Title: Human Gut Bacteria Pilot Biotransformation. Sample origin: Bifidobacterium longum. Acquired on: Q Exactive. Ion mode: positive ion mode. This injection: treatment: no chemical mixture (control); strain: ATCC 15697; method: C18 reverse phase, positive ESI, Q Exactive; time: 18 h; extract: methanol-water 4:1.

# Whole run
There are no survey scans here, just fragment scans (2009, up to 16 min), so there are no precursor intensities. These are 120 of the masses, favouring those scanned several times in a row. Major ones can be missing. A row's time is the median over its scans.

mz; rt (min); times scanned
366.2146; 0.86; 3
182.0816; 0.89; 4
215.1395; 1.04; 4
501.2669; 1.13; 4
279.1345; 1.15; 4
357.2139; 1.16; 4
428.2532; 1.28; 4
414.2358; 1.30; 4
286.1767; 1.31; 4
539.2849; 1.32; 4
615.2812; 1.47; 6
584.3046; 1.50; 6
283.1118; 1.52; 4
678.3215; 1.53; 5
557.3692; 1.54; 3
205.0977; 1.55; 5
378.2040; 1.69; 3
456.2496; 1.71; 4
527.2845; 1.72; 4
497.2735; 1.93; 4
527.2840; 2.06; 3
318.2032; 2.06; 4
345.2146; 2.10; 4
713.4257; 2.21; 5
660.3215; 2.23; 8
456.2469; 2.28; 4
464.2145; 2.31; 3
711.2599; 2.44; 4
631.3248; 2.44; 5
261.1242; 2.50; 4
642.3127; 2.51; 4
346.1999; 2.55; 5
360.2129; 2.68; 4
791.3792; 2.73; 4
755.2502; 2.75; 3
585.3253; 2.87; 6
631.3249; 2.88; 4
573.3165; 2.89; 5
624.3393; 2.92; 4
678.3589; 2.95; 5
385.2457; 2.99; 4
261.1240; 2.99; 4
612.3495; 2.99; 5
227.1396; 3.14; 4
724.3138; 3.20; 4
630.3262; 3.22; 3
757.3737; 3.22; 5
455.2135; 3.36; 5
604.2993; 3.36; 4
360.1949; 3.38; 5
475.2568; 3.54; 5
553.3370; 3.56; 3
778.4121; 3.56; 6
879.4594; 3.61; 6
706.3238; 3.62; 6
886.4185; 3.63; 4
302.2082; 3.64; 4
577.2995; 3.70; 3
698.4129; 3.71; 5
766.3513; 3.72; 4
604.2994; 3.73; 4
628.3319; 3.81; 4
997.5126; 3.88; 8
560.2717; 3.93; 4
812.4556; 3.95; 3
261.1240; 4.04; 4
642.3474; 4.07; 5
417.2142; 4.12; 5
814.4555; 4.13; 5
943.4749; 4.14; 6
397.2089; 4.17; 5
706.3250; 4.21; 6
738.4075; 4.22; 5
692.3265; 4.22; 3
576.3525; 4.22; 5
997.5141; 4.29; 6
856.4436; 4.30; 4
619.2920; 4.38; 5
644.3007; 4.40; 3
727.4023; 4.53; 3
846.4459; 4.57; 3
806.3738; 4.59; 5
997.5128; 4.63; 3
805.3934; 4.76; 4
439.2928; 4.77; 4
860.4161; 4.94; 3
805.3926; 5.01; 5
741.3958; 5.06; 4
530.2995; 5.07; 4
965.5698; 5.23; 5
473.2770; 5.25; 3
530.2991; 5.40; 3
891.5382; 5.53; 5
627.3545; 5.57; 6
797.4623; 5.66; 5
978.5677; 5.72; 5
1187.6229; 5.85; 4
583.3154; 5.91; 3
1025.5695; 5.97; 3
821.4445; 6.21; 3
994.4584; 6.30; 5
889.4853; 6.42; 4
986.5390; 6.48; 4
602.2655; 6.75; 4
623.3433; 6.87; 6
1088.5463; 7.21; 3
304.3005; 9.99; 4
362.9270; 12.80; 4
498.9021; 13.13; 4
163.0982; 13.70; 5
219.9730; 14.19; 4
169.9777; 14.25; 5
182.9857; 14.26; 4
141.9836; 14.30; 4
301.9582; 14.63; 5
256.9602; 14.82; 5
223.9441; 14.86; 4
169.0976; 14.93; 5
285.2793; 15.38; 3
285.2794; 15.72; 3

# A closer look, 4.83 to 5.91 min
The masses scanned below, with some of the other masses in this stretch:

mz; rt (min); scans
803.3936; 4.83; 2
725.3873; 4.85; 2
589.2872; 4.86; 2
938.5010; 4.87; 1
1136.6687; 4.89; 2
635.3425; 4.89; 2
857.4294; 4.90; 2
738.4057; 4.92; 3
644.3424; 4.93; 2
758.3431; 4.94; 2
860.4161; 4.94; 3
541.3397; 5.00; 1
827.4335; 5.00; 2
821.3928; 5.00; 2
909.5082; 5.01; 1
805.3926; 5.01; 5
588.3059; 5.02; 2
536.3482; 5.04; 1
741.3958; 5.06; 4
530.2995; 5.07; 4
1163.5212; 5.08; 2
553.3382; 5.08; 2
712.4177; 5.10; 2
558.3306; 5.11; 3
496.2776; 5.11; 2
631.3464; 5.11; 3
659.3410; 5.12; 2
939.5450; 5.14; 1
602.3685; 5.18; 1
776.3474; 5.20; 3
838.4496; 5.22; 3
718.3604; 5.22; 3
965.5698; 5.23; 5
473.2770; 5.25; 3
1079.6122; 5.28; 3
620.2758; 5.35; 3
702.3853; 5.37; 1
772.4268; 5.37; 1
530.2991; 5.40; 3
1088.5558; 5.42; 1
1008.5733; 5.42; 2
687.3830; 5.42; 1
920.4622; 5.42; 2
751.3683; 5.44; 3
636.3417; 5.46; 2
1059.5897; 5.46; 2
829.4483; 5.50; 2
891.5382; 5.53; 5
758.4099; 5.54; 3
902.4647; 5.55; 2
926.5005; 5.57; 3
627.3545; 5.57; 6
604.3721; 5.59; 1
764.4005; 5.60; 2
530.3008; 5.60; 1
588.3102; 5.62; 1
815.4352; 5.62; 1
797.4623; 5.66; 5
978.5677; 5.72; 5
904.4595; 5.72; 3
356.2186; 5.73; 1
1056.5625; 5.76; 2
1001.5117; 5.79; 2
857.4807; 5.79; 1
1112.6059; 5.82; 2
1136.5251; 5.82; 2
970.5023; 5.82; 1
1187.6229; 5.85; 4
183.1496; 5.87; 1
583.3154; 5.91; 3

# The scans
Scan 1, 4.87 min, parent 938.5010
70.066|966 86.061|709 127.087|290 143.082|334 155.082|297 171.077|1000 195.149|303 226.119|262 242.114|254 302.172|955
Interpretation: Small ions: 171.077 C7H11N2O3+, 155.082 C7H11N2O2+, 143.082 C6H11N2O2+, 127.087 C6H11N2O+, 86.061 C4H8NO+, 70.066 C4H8N+. Possible markers: 70.066 (proline immonium).

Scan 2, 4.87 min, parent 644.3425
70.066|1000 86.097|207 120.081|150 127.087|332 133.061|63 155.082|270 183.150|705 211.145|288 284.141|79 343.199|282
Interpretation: Ion formula probably C31H46N7O8+. Estimated probability 0.86.
Peak formulas, by exact mass: m/z 343.199 C15H27N4O5+; m/z 284.141 C16H18N3O2+; m/z 211.145 C11H19N2O2+; m/z 183.150 C10H19N2O+; m/z 155.082 C7H11N2O2+; m/z 133.061 C4H9N2O3+; m/z 127.087 C6H11N2O+; m/z 120.081 C8H10N+; m/z 86.097 C5H12N+; m/z 70.066 C4H8N+

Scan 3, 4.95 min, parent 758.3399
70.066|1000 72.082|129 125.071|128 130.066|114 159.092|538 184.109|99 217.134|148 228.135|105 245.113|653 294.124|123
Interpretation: Small ions: 159.092 C10H11N2+, 130.066 C9H8N+, 125.071 C6H9N2O+, 72.082 C4H10N+. Possible markers: 159.092 (tryptophan immonium).

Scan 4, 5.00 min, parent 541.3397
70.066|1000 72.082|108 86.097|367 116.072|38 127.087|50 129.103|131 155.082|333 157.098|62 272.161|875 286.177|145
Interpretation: Small ions: 157.098 C7H13N2O2+, 155.082 C7H11N2O2+, 129.103 C6H13N2O+, 86.097 C5H12N+, 72.082 C4H10N+, 70.066 C4H8N+. Possible markers: 86.097 (leucine or isoleucine immonium), 70.066 (proline immonium). Formula candidates: C30H45N4O5+ 0.14.

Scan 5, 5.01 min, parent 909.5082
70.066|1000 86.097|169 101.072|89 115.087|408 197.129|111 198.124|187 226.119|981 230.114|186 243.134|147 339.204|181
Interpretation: Small ions: 115.087 C5H11N2O+, 101.072 C4H9N2O+, 86.097 C5H12N+, 70.066 C4H8N+. Possible markers: 86.097 (leucine or isoleucine immonium), 70.066 (proline immonium).

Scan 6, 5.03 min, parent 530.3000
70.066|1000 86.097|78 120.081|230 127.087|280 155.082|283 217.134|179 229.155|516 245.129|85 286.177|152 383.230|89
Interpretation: [M+H]+ of C27H39N5O6; a weak lead is CCC(C)C(NC(=O)C1CCCN1C(=O)CNC(=O)C1CCCN1C(=O)C(N)Cc1ccccc1)C(=O)O or something close to it. Estimated probability 0.53.
Peak formulas, by exact mass: m/z 383.230 C18H31N4O5+ (C9H9NO lost); m/z 286.177 C13H24N3O4+; m/z 245.129 C14H17N2O2+; m/z 229.155 C11H21N2O3+; m/z 217.134 C13H17N2O+; m/z 155.082 C7H11N2O2+; m/z 127.087 C6H11N2O+; m/z 120.081 C8H10N+; m/z 86.097 C5H12N+; m/z 70.066 C4H8N+
Possible structures for C27H39N5O6 [M+H]+ (probability): CCC(C)C(NC(=O)C1CCCN1C(=O)CNC(=O)C1CCCN1C(=O)C(N)Cc1ccccc1)C(=O)O, p=40%; CC(C)CC(NC(=O)C1CCCN1C(=O)CNC(=O)C1CCCN1C(=O)C(N)Cc1ccccc1)C(=O)O (in silico), p=4%; something else, p=56%

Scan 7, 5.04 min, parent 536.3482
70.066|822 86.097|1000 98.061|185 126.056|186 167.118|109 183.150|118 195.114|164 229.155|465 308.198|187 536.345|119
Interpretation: Small ions: 167.118 C9H15N2O+, 126.056 C6H8NO2+, 98.061 C5H8NO+, 86.097 C5H12N+, 70.066 C4H8N+. Possible markers: 86.097 (leucine or isoleucine immonium), 70.066 (proline immonium).

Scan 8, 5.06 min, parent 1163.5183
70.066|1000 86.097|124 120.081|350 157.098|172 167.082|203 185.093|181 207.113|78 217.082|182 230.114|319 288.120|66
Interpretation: Small ions: 167.082 C8H11N2O2+, 157.098 C7H13N2O2+, 120.081 C8H10N+, 86.097 C5H12N+, 70.066 C4H8N+. Possible markers: 120.081 (phenylalanine immonium), 70.066 (proline immonium).

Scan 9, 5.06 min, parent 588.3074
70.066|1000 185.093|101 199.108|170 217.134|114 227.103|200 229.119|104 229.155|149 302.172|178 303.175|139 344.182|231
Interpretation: Ion formula probably C26H46N5O8S+. This scan alone may not settle the call. Estimated probability 0.71.
Peak formulas, by exact mass: m/z 344.182 C15H26N3O6+; m/z 302.172 C13H24N3O5+; m/z 229.155 C11H21N2O3+; m/z 229.119 C10H17N2O4+; m/z 227.103 C10H15N2O4+; m/z 217.134 C13H17N2O+; m/z 199.108 C9H15N2O3+; m/z 185.093 C8H13N2O3+; m/z 70.066 C4H8N+

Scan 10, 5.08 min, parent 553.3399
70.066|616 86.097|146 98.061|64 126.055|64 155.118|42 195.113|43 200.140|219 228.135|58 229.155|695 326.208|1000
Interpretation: Small ions: 126.055 C6H8NO2+, 98.061 C5H8NO+, 86.097 C5H12N+, 70.066 C4H8N+. Possible markers: 70.066 (proline immonium). Formula candidates: C31H45N4O5+ 0.13.

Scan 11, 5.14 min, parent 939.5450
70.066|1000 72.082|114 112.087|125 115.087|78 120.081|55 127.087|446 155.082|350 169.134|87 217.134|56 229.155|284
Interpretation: Ion formula probably C45H71N12O10+. Estimated probability 0.61.
Peak formulas, by exact mass: m/z 229.155 C11H21N2O3+; m/z 217.134 C13H17N2O+; m/z 169.134 C9H17N2O+; m/z 155.082 C7H11N2O2+; m/z 127.087 C6H11N2O+; m/z 120.081 C8H10N+; m/z 115.087 C5H11N2O+; m/z 112.087 C5H10N3+; m/z 72.082 C4H10N+; m/z 70.066 C4H8N+

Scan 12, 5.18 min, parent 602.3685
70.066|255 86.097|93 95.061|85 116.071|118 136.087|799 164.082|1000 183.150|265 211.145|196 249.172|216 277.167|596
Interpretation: Small ions: 136.087 C7H10N3+, 116.071 C5H10NO2+, 95.061 C5H7N2+, 86.097 C5H12N+, 70.066 C4H8N+. Possible markers: 70.066 (proline immonium).

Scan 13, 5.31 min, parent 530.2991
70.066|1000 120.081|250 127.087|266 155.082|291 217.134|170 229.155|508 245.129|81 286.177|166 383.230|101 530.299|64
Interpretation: [M+H]+ of C27H39N5O6; a weak lead is CCC(C)C(NC(=O)C1CCCN1C(=O)CNC(=O)C1CCCN1C(=O)C(N)Cc1ccccc1)C(=O)O or something close to it. Estimated probability 0.53.
Peak formulas, by exact mass: m/z 530.299 C27H40N5O6+ (precursor); m/z 383.230 C18H31N4O5+ (C9H9NO lost); m/z 286.177 C13H24N3O4+; m/z 245.129 C14H17N2O2+; m/z 229.155 C11H21N2O3+; m/z 217.134 C13H17N2O+; m/z 155.082 C7H11N2O2+; m/z 127.087 C6H11N2O+; m/z 120.081 C8H10N+; m/z 70.066 C4H8N+
Possible structures for C27H39N5O6 [M+H]+ (probability): CCC(C)C(NC(=O)C1CCCN1C(=O)CNC(=O)C1CCCN1C(=O)C(N)Cc1ccccc1)C(=O)O, p=40%; CC(C)CC(NC(=O)C1CCCN1C(=O)CNC(=O)C1CCCN1C(=O)C(N)Cc1ccccc1)C(=O)O (in silico), p=4%; something else, p=56%

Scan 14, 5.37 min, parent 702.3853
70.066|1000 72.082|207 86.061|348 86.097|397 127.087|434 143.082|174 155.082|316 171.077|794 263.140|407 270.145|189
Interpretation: Ion formula probably C34H52N7O9+. Estimated probability 0.76.
Peak formulas, by exact mass: m/z 270.145 C12H20N3O4+; m/z 263.140 C14H19N2O3+; m/z 171.077 C7H11N2O3+; m/z 155.082 C7H11N2O2+; m/z 143.082 C6H11N2O2+; m/z 127.087 C6H11N2O+; m/z 86.097 C5H12N+; m/z 86.061 C4H8NO+; m/z 72.082 C4H10N+; m/z 70.066 C4H8N+

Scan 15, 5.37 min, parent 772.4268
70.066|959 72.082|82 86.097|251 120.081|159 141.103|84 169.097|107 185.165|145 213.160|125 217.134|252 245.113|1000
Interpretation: Likely formula C38H57N7O10 ([M+H]+, ion C38H58N7O10+). Estimated probability 0.89.
Peak formulas, by exact mass: m/z 245.113 C8H15N5O4+•; m/z 217.134 C13H17N2O+; m/z 213.160 C11H21N2O2+; m/z 185.165 C10H21N2O+; m/z 169.097 C8H13N2O2+; m/z 141.103 C7H13N2O+; m/z 120.081 C8H10N+; m/z 86.097 C5H12N+; m/z 72.082 C4H10N+; m/z 70.066 C4H8N+
Possible structures for C38H57N7O10 [M+H]+ (probability): CC(C)CC(N)C(=O)NC(C(=O)NC(C)C(=O)N1CCCC1C(=O)NC(Cc1ccccc1)C(=O)N1CCCC1C(=O)NC(CCC(=O)O)C(=O)O)C(C)C (in silico), p=13%; something else, p=87%

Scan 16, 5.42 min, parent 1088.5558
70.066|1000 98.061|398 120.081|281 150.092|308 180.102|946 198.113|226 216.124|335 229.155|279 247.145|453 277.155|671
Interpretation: Small ions: 150.092 C9H12NO+, 120.081 C8H10N+, 98.061 C5H8NO+, 70.066 C4H8N+. Possible markers: 120.081 (phenylalanine immonium), 70.066 (proline immonium).

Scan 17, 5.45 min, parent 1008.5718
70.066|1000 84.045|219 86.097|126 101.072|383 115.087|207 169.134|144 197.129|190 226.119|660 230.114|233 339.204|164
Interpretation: Ion formula probably C46H78N11O14+. Estimated probability 0.89.
Peak formulas, by exact mass: m/z 230.114 C9H16N3O4+; m/z 226.119 C10H16N3O3+; m/z 197.129 C10H17N2O2+; m/z 169.134 C9H17N2O+; m/z 115.087 C5H11N2O+; m/z 101.072 C4H9N2O+; m/z 86.097 C5H12N+; m/z 84.045 C4H6NO+; m/z 70.066 C4H8N+

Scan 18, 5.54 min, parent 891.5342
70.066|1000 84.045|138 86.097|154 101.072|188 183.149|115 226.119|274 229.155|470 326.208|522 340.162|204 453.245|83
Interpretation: [M+H]+ of C42H70N10O11; a weak lead is CCC(C)C(NC(=O)C(CC(N)=O)NC(=O)C(CCC(N)=O)NC(=O)C1CCCN1C(=O)C(N)CC(C)C)C(=O)N1CCCC1C(=O)N1CCCC1C(=O)NC(CC(C)C)C(=O)O or something close to it. Estimated probability 0.52.
Peak formulas, by exact mass: m/z 326.208 C16H28N3O4+; m/z 229.155 C11H21N2O3+; m/z 226.119 C10H16N3O3+; m/z 183.149 C10H19N2O+; m/z 101.072 C4H9N2O+; m/z 86.097 C5H12N+; m/z 84.045 C4H6NO+; m/z 70.066 C4H8N+
Possible structures for C42H70N10O11 [M+H]+ (probability): CCC(C)C(NC(=O)C(CC(N)=O)NC(=O)C(CCC(N)=O)NC(=O)C1CCCN1C(=O)C(N)CC(C)C)C(=O)N1CCCC1C(=O)N1CCCC1C(=O)NC(CC(C)C)C(=O)O, p=35%; something else, p=65%

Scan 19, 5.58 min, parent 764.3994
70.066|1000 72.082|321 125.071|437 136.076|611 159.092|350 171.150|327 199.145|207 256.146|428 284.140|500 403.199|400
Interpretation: Likely CC(C)C(N)C(=O)NC(C(=O)NC(Cc1ccc(O)cc1)C(=O)N1CCCC1C(=O)NC(Cc1c[nH]c2ccccc12)C(=O)NC(C(=O)O)C(C)O)C(C)C or a close isomer (C39H53N7O9, [M+H]+). Estimated probability 0.78.
Peak formulas, by exact mass: m/z 284.140 C16H18N3O2+; m/z 256.146 C15H18N3O+; m/z 199.145 C10H19N2O2+; m/z 171.150 C9H19N2O+; m/z 159.092 C10H11N2+; m/z 136.076 C8H10NO+; m/z 125.071 C6H9N2O+; m/z 72.082 C4H10N+; m/z 70.066 C4H8N+

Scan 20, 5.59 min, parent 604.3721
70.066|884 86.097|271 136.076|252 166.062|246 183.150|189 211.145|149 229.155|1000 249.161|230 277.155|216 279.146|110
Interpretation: [M+H]+ of C31H49N5O7; a weak lead is CCC(C)C(NC(=O)C(N)Cc1ccc(O)cc1)C(=O)NC(C(=O)N1CCCC1C(=O)NC(CC(C)C)C(=O)O)C(C)C or something close to it. Estimated probability 0.52.
Peak formulas, by exact mass: m/z 279.146 C13H19N4O3+; m/z 277.155 C15H21N2O3+; m/z 249.161 C14H21N2O2+; m/z 229.155 C11H21N2O3+; m/z 211.145 C11H19N2O2+; m/z 183.150 C10H19N2O+; m/z 166.062 C7H8N3O2+; m/z 136.076 C8H10NO+; m/z 86.097 C5H12N+; m/z 70.066 C4H8N+
Possible structures for C31H49N5O7 [M+H]+ (probability): CCC(C)C(NC(=O)C(N)Cc1ccc(O)cc1)C(=O)NC(C(=O)N1CCCC1C(=O)NC(CC(C)C)C(=O)O)C(C)C, p=10%; something else, p=90%

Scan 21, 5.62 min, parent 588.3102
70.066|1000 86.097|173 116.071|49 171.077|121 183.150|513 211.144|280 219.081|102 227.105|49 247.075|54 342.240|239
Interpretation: Likely formula C26H45N5O8S ([M+H]+, ion C26H46N5O8S+). Estimated probability 0.98.
Peak formulas, by exact mass: m/z 342.240 C17H32N3O4+; m/z 211.144 C11H19N2O2+; m/z 183.150 C10H19N2O+; m/z 171.077 C7H11N2O3+; m/z 116.071 C5H10NO2+; m/z 86.097 C5H12N+; m/z 70.066 C4H8N+

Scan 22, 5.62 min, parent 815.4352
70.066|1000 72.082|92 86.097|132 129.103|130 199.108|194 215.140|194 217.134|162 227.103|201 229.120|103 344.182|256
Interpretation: Small ions: 129.103 C6H13N2O+, 86.097 C5H12N+, 70.066 C4H8N+. Possible markers: 70.066 (proline immonium).

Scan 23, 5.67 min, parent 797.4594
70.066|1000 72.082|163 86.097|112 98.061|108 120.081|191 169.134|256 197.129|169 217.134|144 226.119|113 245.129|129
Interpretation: Ion formula probably C40H61N8O9+. Estimated probability 0.81.
Peak formulas, by exact mass: m/z 245.129 C14H17N2O2+; m/z 226.119 C10H16N3O3+; m/z 217.134 C13H17N2O+; m/z 197.129 C10H17N2O2+; m/z 169.134 C9H17N2O+; m/z 120.081 C8H10N+; m/z 98.061 C5H8NO+; m/z 86.097 C5H12N+; m/z 72.082 C4H10N+; m/z 70.066 C4H8N+

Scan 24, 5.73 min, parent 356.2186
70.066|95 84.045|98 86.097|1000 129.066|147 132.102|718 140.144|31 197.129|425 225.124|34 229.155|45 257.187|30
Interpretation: The ion is C17H30N3O5+. Estimated probability 1.00.
Peak formulas, by exact mass: m/z 229.155 C11H21N2O3+ (C6H9NO2 lost); m/z 197.129 C10H17N2O2+ (C7H13NO3 lost); m/z 132.102 C6H14NO2+; m/z 129.066 C5H9N2O2+; m/z 86.097 C5H12N+; m/z 84.045 C4H6NO+; m/z 70.066 C4H8N+

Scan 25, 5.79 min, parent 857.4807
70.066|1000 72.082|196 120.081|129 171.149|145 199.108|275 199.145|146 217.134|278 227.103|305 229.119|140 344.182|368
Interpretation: The ion is C42H65N8O11+. Estimated probability 0.93.
Peak formulas, by exact mass: m/z 344.182 C15H26N3O6+; m/z 229.119 C10H17N2O4+; m/z 227.103 C10H15N2O4+; m/z 217.134 C13H17N2O+; m/z 199.145 C10H19N2O2+; m/z 199.108 C9H15N2O3+; m/z 171.149 C9H19N2O+; m/z 120.081 C8H10N+; m/z 72.082 C4H10N+; m/z 70.066 C4H8N+

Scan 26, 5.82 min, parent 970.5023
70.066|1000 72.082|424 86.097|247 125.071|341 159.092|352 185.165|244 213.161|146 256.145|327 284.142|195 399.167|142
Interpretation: The ion is C45H68N11O13+. Estimated probability 0.95.
Peak formulas, by exact mass: m/z 284.142 C18H20O3+•; m/z 256.145 C15H18N3O+; m/z 213.161 C11H21N2O2+; m/z 185.165 C10H21N2O+; m/z 159.092 C10H11N2+; m/z 125.071 C6H9N2O+; m/z 86.097 C5H12N+; m/z 72.082 C4H10N+; m/z 70.066 C4H8N+

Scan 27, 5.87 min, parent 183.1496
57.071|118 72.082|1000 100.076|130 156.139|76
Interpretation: The ion is C10H19N2O+. Estimated probability 1.00.
Peak formulas, by exact mass: m/z 156.139 C9H18NO+ (HCN lost); m/z 100.076 C5H10NO+ (C5H9N lost); m/z 72.082 C4H10N+ (C6H9NO lost); m/z 57.071 C4H9+ (C6H10N2O lost)

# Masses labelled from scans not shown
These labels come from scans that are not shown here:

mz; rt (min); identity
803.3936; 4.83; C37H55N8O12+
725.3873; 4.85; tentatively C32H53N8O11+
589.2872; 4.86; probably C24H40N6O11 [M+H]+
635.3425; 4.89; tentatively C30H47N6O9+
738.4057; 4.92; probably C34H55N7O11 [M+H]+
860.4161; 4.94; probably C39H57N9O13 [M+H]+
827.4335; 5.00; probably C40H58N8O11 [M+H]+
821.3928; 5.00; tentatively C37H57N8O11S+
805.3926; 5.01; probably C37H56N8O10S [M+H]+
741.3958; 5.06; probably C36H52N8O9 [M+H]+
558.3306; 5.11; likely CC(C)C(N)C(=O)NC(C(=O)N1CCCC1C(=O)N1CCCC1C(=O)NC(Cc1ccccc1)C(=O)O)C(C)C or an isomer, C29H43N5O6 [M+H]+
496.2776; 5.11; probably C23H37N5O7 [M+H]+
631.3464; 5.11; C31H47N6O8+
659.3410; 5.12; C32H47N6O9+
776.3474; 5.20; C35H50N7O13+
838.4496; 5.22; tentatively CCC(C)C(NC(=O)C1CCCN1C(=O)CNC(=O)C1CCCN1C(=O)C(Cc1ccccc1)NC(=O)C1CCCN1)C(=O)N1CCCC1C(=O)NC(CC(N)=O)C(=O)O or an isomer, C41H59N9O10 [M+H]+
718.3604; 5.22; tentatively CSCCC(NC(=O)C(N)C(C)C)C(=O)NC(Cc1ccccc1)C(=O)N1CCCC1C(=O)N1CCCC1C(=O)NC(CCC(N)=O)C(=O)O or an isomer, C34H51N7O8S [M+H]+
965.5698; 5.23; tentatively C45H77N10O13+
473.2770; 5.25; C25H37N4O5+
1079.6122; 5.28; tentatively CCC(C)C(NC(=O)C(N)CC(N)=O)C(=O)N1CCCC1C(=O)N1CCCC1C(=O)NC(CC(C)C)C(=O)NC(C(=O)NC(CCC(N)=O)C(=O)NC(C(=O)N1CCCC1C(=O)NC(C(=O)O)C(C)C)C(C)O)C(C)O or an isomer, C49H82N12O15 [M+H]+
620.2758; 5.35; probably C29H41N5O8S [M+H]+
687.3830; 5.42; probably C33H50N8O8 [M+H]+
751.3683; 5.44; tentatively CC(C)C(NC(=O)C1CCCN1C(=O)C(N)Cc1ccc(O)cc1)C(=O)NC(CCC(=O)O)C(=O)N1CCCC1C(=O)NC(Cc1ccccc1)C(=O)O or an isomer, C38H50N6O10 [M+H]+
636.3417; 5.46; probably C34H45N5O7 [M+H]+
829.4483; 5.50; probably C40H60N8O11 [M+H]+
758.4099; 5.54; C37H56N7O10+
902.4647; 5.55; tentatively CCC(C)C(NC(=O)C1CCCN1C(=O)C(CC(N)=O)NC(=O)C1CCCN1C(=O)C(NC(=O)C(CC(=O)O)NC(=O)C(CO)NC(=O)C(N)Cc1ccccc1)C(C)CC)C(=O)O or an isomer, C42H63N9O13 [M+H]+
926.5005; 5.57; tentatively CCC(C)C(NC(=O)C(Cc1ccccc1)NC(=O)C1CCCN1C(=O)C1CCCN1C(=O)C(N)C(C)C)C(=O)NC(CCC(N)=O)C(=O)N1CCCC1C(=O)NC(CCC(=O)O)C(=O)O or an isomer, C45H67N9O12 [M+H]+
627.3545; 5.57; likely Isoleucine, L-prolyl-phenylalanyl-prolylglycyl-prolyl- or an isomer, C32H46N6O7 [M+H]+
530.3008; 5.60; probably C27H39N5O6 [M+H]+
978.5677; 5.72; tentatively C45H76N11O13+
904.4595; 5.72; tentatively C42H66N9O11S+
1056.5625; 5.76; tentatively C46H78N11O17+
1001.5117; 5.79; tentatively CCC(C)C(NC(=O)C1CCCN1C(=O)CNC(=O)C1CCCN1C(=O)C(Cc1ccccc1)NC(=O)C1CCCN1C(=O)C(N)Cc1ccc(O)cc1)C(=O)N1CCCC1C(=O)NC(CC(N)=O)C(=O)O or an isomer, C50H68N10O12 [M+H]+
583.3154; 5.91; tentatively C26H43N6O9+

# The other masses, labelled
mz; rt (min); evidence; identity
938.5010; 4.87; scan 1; no label
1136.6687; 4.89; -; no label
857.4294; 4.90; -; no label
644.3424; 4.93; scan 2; tentatively C31H46N7O8+
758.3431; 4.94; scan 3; no label
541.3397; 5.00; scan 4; no label
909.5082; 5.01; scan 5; no label
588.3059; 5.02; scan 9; tentatively C26H46N5O8S+
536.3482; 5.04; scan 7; no label
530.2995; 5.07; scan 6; tentatively CCC(C)C(NC(=O)C1CCCN1C(=O)CNC(=O)C1CCCN1C(=O)C(N)Cc1ccccc1)C(=O)O or an isomer, C27H39N5O6 [M+H]+
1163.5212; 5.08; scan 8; no label
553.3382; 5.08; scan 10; no label
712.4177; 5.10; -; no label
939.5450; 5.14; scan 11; tentatively C45H71N12O10+
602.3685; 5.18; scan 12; no label
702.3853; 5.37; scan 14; tentatively C34H52N7O9+
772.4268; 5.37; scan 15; probably C38H57N7O10 [M+H]+
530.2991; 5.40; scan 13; tentatively CCC(C)C(NC(=O)C1CCCN1C(=O)CNC(=O)C1CCCN1C(=O)C(N)Cc1ccccc1)C(=O)O or an isomer, C27H39N5O6 [M+H]+
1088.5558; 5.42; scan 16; no label
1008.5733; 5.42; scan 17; tentatively C46H78N11O14+
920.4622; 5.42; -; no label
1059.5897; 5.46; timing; probably [2M+H]+ of the molecule that gives 530.2991 (C27H39N5O6)
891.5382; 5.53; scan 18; tentatively CCC(C)C(NC(=O)C(CC(N)=O)NC(=O)C(CCC(N)=O)NC(=O)C1CCCN1C(=O)C(N)CC(C)C)C(=O)N1CCCC1C(=O)N1CCCC1C(=O)NC(CC(C)C)C(=O)O or an isomer, C42H70N10O11 [M+H]+
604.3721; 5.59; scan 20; tentatively CCC(C)C(NC(=O)C(N)Cc1ccc(O)cc1)C(=O)NC(C(=O)N1CCCC1C(=O)NC(CC(C)C)C(=O)O)C(C)C or an isomer, C31H49N5O7 [M+H]+
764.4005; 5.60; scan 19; likely CC(C)C(N)C(=O)NC(C(=O)NC(Cc1ccc(O)cc1)C(=O)N1CCCC1C(=O)NC(Cc1c[nH]c2ccccc12)C(=O)NC(C(=O)O)C(C)O)C(C)C or an isomer, C39H53N7O9 [M+H]+
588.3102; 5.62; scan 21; probably C26H45N5O8S [M+H]+
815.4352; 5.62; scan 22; no label
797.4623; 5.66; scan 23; tentatively C40H61N8O9+
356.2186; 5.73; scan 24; C17H30N3O5+
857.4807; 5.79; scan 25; C42H65N8O11+
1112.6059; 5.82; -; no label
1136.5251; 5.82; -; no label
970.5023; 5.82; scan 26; C45H68N11O13+
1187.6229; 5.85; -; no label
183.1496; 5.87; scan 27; C10H19N2O+

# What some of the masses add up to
- At 5.40 min, 2 masses probably come from one molecule, tentatively CCC(C)C(NC(=O)C1CCCN1C(=O)CNC(=O)C1CCCN1C(=O)C(N)Cc1ccccc1)C(=O)O or an isomer (C27H39N5O6): 530.2991 [M+H]+ and 1059.5897 [2M+H]+.